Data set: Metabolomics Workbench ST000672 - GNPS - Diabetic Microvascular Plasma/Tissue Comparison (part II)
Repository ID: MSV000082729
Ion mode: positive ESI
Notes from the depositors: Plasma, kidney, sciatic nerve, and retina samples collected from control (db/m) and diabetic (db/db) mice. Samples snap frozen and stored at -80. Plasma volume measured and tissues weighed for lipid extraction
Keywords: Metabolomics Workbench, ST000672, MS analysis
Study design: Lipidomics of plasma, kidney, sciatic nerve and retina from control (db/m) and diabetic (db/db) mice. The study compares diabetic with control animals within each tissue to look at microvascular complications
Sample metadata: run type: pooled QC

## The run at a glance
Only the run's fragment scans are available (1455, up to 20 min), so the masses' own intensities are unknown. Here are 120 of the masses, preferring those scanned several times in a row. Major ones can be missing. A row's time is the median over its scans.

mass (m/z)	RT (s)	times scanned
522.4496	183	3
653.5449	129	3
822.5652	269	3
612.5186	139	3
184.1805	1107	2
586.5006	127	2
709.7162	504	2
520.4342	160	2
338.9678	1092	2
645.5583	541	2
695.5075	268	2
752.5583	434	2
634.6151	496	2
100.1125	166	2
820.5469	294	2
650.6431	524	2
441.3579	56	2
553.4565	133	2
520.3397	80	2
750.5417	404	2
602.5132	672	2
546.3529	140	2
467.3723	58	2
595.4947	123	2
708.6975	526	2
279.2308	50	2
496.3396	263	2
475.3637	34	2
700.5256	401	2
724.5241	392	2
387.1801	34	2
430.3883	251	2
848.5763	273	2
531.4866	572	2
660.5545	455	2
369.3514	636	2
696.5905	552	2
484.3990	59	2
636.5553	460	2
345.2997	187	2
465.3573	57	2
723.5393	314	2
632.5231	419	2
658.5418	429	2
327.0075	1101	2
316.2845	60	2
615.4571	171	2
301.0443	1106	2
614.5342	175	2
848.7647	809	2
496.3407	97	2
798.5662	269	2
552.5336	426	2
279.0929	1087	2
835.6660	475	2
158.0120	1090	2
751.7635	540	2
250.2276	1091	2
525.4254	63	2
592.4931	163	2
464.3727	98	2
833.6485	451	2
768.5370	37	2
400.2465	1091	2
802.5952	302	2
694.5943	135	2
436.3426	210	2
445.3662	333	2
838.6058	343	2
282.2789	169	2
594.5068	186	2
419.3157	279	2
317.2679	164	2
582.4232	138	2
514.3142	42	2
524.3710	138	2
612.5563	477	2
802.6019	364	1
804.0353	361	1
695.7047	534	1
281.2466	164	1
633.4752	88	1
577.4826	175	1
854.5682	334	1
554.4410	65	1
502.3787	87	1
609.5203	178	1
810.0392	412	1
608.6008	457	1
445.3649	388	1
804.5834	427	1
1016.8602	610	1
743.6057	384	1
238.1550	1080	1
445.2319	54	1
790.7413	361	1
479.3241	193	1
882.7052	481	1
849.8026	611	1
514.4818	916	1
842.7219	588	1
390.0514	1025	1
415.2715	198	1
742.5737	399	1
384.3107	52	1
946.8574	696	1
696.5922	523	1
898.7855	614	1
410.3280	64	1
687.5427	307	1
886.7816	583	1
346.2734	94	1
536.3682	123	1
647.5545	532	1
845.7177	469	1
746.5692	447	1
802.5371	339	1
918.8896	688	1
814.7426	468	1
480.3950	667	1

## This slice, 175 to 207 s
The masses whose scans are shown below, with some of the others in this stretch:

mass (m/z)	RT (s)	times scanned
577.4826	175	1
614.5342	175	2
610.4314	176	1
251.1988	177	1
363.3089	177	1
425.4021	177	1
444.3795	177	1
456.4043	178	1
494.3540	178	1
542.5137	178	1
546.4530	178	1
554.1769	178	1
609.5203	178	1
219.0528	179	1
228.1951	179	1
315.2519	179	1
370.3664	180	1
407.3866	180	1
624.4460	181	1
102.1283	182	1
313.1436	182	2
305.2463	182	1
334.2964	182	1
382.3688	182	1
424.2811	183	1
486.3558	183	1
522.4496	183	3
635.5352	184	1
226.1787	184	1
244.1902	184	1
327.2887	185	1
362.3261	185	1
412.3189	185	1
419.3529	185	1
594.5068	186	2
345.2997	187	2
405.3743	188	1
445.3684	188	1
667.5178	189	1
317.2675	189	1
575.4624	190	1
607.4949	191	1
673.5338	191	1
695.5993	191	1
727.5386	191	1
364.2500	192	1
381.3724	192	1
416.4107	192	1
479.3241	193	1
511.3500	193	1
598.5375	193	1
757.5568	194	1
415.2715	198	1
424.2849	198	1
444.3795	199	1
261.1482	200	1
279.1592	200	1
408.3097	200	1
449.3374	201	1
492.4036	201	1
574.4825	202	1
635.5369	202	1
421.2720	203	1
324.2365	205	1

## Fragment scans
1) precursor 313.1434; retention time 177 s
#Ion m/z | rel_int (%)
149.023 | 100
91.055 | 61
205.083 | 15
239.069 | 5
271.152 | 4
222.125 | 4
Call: Likely Benzyl butyl phthalate, CCCCOC(=O)c1ccccc1C(=O)OCc1ccccc1 or a close isomer (C19H20O4, [M+H]+). (p = 0.83).
Peaks: 239.069 C15H11O3+ (C4H10O lost); 149.023 C8H5O3+; 91.055 C7H7+

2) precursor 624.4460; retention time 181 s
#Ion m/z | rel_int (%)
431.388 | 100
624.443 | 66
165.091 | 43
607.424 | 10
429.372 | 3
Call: C35H62NO8+; most likely C35H58O8 as [M+NH4]+. No structure assigned. (p = 0.96). Likely class: Prenol lipids.
Possible structures for C35H58O8 [M+NH4]+ (probability): 21% Cc1c(C)c2c(c(C)c1OC1OC(C(=O)O)C(O)C(O)C1O)CCC(C)(CCCC(C)CCCC(C)CCCC(C)C)O2 (in silico); 79% none of these
Peaks: 624.443 C35H62NO8+ precursor; 607.424 C35H59O8+ (NH3 lost); 431.388 C29H51O2+; 165.091 C10H13O2+

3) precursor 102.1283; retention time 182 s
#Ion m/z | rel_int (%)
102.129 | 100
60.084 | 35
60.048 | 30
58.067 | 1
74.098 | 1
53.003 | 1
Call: Best ion formula, uncertain: C6H16N+.

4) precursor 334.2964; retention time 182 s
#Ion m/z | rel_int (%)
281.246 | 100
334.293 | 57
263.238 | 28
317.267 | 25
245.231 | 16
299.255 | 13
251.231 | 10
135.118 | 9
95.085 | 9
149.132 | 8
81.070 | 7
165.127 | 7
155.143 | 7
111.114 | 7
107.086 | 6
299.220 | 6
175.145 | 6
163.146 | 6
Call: Fragments with one fitting formula: 107.086 C8H11+, 95.085 C7H11+, 81.070 C6H9+.

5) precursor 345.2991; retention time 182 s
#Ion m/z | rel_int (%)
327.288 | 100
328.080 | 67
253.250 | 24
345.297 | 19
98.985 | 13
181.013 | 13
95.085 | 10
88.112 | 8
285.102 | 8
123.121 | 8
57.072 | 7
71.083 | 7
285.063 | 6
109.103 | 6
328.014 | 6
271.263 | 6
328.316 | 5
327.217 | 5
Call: A weak lead: MG 17:0, C20H40O4, [M+H]+.

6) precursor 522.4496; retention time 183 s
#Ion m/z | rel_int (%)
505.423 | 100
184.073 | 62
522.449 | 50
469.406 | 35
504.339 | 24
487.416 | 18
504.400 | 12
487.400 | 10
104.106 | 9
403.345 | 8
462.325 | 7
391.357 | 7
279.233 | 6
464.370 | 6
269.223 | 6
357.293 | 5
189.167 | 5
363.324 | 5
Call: Neutral losses: NH3 to 505.423, H2O + NH3 to 487.416. Fragments with one fitting formula: 104.106 C5H14NO+.

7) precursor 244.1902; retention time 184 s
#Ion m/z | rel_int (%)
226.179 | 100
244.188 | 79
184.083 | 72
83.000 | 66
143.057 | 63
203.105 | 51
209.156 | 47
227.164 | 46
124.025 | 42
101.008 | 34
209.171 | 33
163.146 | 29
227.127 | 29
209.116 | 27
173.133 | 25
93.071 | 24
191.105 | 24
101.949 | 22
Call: Neutral losses: NH3 to 227.164.

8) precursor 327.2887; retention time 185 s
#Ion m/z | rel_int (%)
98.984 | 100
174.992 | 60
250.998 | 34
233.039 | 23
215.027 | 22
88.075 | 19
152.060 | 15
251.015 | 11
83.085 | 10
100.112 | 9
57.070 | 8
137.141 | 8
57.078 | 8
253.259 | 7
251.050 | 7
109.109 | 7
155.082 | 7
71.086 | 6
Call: Fragments with one fitting formula: 100.112 C6H14N+, 83.085 C6H11+, 71.086 C5H11+, 57.070 C4H9+.

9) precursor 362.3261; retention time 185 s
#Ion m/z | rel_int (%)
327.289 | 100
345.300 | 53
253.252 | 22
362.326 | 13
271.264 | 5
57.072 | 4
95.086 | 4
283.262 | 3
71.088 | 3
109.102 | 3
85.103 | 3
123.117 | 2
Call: Appears at about the same time as scan 5, and the two masses fit one molecule, C20H40O4, as [M+H]+ there and [M+NH4]+ here. Probably MG 17:0, C20H40O4, as [M+NH4]+. (p = 0.83).
Peaks: 362.326 C20H44NO4+ precursor; 345.300 C20H41O4+ (NH3 lost); 327.289 C20H39O3+ (H2O + NH3 lost); 271.264 C17H35O2+ (C3H9NO2 lost); 253.252 C17H33O+

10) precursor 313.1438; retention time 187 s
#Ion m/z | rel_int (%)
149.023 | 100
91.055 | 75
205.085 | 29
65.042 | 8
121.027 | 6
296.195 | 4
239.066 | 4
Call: Likely Benzyl butyl phthalate, CCCCOC(=O)c1ccccc1C(=O)OCc1ccccc1 or a close isomer (C19H20O4, [M+H]+). (p = 0.81). Likely class: Benzene and substituted derivatives.
Possible structures for C19H20O4 [M+H]+ (probability): 45% Benzyl butyl phthalate, CCCCOC(=O)c1ccccc1C(=O)OCc1ccccc1; 55% none of these
Peaks: 205.085 C12H13O3+; 149.023 C8H5O3+; 91.055 C7H7+

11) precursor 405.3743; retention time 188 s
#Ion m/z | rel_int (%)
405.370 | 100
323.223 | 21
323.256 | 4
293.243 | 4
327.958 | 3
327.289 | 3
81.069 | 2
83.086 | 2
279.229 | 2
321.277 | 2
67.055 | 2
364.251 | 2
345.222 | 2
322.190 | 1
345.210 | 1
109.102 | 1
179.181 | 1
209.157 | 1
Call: Fragments with one fitting formula: 109.102 C8H13+, 83.086 C6H11+, 67.055 C5H7+.

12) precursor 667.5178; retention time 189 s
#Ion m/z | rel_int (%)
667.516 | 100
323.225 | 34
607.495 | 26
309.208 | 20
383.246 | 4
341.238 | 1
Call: Tentative formulas, best first: C36H77O6P2+, score 0.26.

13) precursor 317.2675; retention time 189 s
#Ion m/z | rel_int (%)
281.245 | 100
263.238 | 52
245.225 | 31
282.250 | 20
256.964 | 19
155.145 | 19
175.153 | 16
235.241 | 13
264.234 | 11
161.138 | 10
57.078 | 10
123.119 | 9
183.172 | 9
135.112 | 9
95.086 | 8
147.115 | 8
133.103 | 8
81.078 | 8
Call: Neutral losses: 3 H2O to 263.238. Fragments with one fitting formula: 95.086 C7H11+.

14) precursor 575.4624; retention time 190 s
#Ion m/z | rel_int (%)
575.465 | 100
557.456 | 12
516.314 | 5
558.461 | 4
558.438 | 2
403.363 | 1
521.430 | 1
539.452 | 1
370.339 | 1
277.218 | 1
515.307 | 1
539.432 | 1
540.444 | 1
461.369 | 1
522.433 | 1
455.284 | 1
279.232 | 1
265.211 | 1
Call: Neutral losses: NH3 to 558.438, H2O to 557.456.

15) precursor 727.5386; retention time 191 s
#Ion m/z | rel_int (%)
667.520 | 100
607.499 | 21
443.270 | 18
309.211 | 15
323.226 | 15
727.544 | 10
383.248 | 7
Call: Neutral losses: C2H4O2 to 667.520. Tentative formulas, best first: C40H76N2O7P+, score 0.17.

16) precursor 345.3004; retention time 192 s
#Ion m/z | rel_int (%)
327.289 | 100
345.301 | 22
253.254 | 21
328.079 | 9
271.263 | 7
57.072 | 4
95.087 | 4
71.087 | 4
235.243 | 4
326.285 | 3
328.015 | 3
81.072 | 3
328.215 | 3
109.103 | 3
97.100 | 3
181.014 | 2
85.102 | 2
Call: Elutes with scan 9, and together they fit one molecule, C20H40O4, as [M+NH4]+ there and [M+H]+ here. The ion is then C20H41O4+.
Peaks: 345.301 C20H41O4+ precursor; 327.289 C20H39O3+ (H2O lost); 271.263 C17H35O2+ (C3H6O2 lost); 253.254 C17H33O+ (C3H8O3 lost)

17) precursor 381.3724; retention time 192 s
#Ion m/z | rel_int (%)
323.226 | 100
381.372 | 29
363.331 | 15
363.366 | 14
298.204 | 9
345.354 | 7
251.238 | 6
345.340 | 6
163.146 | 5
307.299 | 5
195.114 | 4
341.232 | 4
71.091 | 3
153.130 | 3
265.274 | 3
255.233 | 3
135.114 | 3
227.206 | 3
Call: Best ion formula, uncertain: C25H49O2+.

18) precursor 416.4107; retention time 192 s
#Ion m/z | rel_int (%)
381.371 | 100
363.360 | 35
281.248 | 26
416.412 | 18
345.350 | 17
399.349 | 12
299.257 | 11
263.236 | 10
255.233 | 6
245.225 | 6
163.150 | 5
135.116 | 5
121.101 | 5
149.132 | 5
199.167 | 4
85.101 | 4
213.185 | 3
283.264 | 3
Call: C25H54NO3+; most likely C25H50O3 as [M+NH4]+. No structure assigned. (p = 0.96). Likely class: Fatty Acyls.
Possible structures for C25H50O3 [M+NH4]+ (probability): 7% 17-hydroxypentacosanoic acid, CCCCCCCCC(O)CCCCCCCCCCCCCCCC(=O)O; 7% 13-hydroxypentacosanoic acid, CCCCCCCCCCCCC(O)CCCCCCCCCCCC(=O)O (in silico); 6% 16-hydroxypentacosanoic acid, CCCCCCCCCC(O)CCCCCCCCCCCCCCC(=O)O; 5% 18-hydroxypentacosanoic acid, CCCCCCCC(O)CCCCCCCCCCCCCCCCC(=O)O; 5% 15-Hydroxy-pentacosanoic acid, CCCCCCCCCCC(O)CCCCCCCCCCCCCC(=O)O; 70% none of these
Peaks: 416.412 C25H54NO3+ precursor; 381.371 C25H49O2+ (H2O + NH3 lost); 363.360 C25H47O+ (2 H2O + NH3 lost); 149.132 C11H17+; 121.101 C9H13+

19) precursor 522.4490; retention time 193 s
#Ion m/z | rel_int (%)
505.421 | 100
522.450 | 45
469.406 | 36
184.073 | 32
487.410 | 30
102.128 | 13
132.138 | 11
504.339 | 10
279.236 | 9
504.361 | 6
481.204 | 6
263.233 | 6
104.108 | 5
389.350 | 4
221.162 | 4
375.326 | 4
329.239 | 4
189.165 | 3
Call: Fragments with one fitting formula: 132.138 C7H18NO+, 104.108 C5H14NO+, 102.128 C6H16N+.

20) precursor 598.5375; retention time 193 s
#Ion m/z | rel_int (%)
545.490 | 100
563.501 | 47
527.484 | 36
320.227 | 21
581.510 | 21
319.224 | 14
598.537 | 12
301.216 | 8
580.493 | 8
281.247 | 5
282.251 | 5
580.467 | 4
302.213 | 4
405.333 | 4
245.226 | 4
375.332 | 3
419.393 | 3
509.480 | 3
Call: Neutral losses: NH3 to 581.510, H2O + NH3 to 563.501.

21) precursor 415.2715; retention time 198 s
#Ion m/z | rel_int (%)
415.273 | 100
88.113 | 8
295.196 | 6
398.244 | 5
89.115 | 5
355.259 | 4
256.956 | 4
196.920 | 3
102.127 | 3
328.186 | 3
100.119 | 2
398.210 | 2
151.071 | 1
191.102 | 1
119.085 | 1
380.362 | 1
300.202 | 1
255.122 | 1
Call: Fragments with one fitting formula: 119.085 C9H11+, 102.127 C6H16N+, 88.113 C5H14N+.

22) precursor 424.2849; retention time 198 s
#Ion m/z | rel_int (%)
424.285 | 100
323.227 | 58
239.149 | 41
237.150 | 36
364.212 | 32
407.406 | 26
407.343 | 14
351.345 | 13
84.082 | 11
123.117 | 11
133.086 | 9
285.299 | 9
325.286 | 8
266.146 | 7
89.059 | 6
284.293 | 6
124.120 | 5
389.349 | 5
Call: Fragments with one fitting formula: 123.117 C9H15+, 89.059 C4H9O2+.

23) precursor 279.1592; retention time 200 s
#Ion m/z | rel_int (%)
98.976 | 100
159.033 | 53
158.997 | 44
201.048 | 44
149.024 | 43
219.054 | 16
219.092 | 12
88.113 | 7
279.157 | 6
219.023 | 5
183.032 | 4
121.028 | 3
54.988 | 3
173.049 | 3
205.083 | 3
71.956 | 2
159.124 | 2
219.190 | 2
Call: Best ion formula, uncertain: C16H23O4+. Possibly formed in the source. Some main peaks are unassigned, so the spectrum may be mixed.

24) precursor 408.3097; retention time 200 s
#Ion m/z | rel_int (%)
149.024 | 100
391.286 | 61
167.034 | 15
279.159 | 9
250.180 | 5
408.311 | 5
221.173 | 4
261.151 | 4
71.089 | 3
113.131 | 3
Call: C24H42NO4+; most likely C24H38O4 as [M+NH4]+. No structure assigned. (p = 0.87). Likely class: Benzene and substituted derivatives.
Peaks: 408.311 C24H42NO4+ precursor; 391.286 C24H39O4+ (NH3 lost); 279.159 C16H23O4+; 250.180 C15H24NO2+; 167.034 C8H7O4+; 149.024 C8H5O3+

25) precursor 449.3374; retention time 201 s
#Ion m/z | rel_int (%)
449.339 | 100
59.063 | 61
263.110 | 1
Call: Composition C26H45N2O4+; not identified further. This ion alone may not settle the call.

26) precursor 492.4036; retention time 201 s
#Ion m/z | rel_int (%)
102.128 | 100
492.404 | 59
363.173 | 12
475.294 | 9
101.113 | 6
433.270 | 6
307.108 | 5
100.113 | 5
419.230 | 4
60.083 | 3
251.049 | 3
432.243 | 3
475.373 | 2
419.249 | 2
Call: Best ion formula, uncertain: C30H54NO4+. This spectrum alone may not be enough to confirm it. (p = 0.67)

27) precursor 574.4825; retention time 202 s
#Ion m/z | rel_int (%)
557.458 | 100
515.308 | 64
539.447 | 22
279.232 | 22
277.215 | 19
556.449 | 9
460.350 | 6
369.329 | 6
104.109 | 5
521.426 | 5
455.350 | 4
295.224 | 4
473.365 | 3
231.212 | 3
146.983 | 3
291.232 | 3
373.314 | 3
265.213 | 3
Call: Best ion formula, uncertain: C36H64NO4+. (p = 0.77).
Peaks: 557.458 C36H61O4+ (NH3 lost); 539.447 C36H59O3+ (H2O + NH3 lost); 279.232 C18H31O2+; 277.215 C18H29O2+

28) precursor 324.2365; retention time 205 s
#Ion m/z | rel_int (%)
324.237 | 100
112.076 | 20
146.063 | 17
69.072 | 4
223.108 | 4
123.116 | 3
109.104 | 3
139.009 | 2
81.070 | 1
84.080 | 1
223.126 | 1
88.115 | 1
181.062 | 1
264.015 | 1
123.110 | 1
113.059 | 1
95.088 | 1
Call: Fragments with one fitting formula: 123.116 C9H15+, 81.070 C6H9+. Tentative formulas, best first: C19H34NOS+, score 0.43.

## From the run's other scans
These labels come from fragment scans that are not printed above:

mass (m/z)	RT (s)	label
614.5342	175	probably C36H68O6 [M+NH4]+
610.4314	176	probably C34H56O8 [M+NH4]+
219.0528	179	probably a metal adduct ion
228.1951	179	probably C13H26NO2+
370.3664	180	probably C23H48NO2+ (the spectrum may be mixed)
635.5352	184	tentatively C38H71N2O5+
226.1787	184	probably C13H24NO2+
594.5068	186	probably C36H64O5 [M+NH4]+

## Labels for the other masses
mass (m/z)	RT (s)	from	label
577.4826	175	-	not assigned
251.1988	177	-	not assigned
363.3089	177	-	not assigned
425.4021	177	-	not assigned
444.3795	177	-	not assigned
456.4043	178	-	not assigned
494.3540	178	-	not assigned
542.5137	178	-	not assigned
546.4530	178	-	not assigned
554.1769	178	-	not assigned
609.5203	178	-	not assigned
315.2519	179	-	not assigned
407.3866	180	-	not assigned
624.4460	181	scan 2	probably C35H58O8 [M+NH4]+
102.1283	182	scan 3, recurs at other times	tentatively C6H16N+ (perhaps background, or a peak's tail)
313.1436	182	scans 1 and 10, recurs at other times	likely Benzyl butyl phthalate or an isomer, C19H20O4 [M+H]+, usually a lab contaminant (perhaps background, or a peak's tail)
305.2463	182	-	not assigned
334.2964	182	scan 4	not assigned
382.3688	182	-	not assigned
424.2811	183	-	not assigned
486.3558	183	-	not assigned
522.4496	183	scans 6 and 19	not assigned
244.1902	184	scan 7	not assigned
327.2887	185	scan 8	not assigned
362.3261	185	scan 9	likely MG 17:0, C20H40O4 [M+NH4]+
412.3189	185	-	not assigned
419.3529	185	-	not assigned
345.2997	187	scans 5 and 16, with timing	probably [M+H]+ of the molecule that gives 362.3261 (likely MG 17:0)
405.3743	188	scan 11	not assigned
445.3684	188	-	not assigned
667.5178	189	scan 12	not assigned
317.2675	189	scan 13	not assigned
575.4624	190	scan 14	not assigned
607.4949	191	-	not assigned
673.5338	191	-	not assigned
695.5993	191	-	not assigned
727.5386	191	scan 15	not assigned
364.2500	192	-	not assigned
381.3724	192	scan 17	tentatively C25H49O2+
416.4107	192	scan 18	probably C25H50O3 [M+NH4]+
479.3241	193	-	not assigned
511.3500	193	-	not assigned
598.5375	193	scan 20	not assigned
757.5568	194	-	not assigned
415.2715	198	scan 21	not assigned
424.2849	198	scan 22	not assigned
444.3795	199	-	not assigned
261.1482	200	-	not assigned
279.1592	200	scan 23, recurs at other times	tentatively C16H23O4+ (the spectrum may be mixed) (perhaps background, or a peak's tail)
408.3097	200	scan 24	probably C24H38O4 [M+NH4]+
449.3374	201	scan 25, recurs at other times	probably C26H45N2O4+ (perhaps background, or a peak's tail)
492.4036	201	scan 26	tentatively C30H54NO4+
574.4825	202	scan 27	tentatively C36H64NO4+
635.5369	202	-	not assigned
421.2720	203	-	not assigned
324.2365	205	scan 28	not assigned

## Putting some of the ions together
- At 185 s, 2 masses probably come from one molecule, likely MG 17:0 (C20H40O4): 362.3261 [M+NH4]+ and 345.2997 [M+H]+.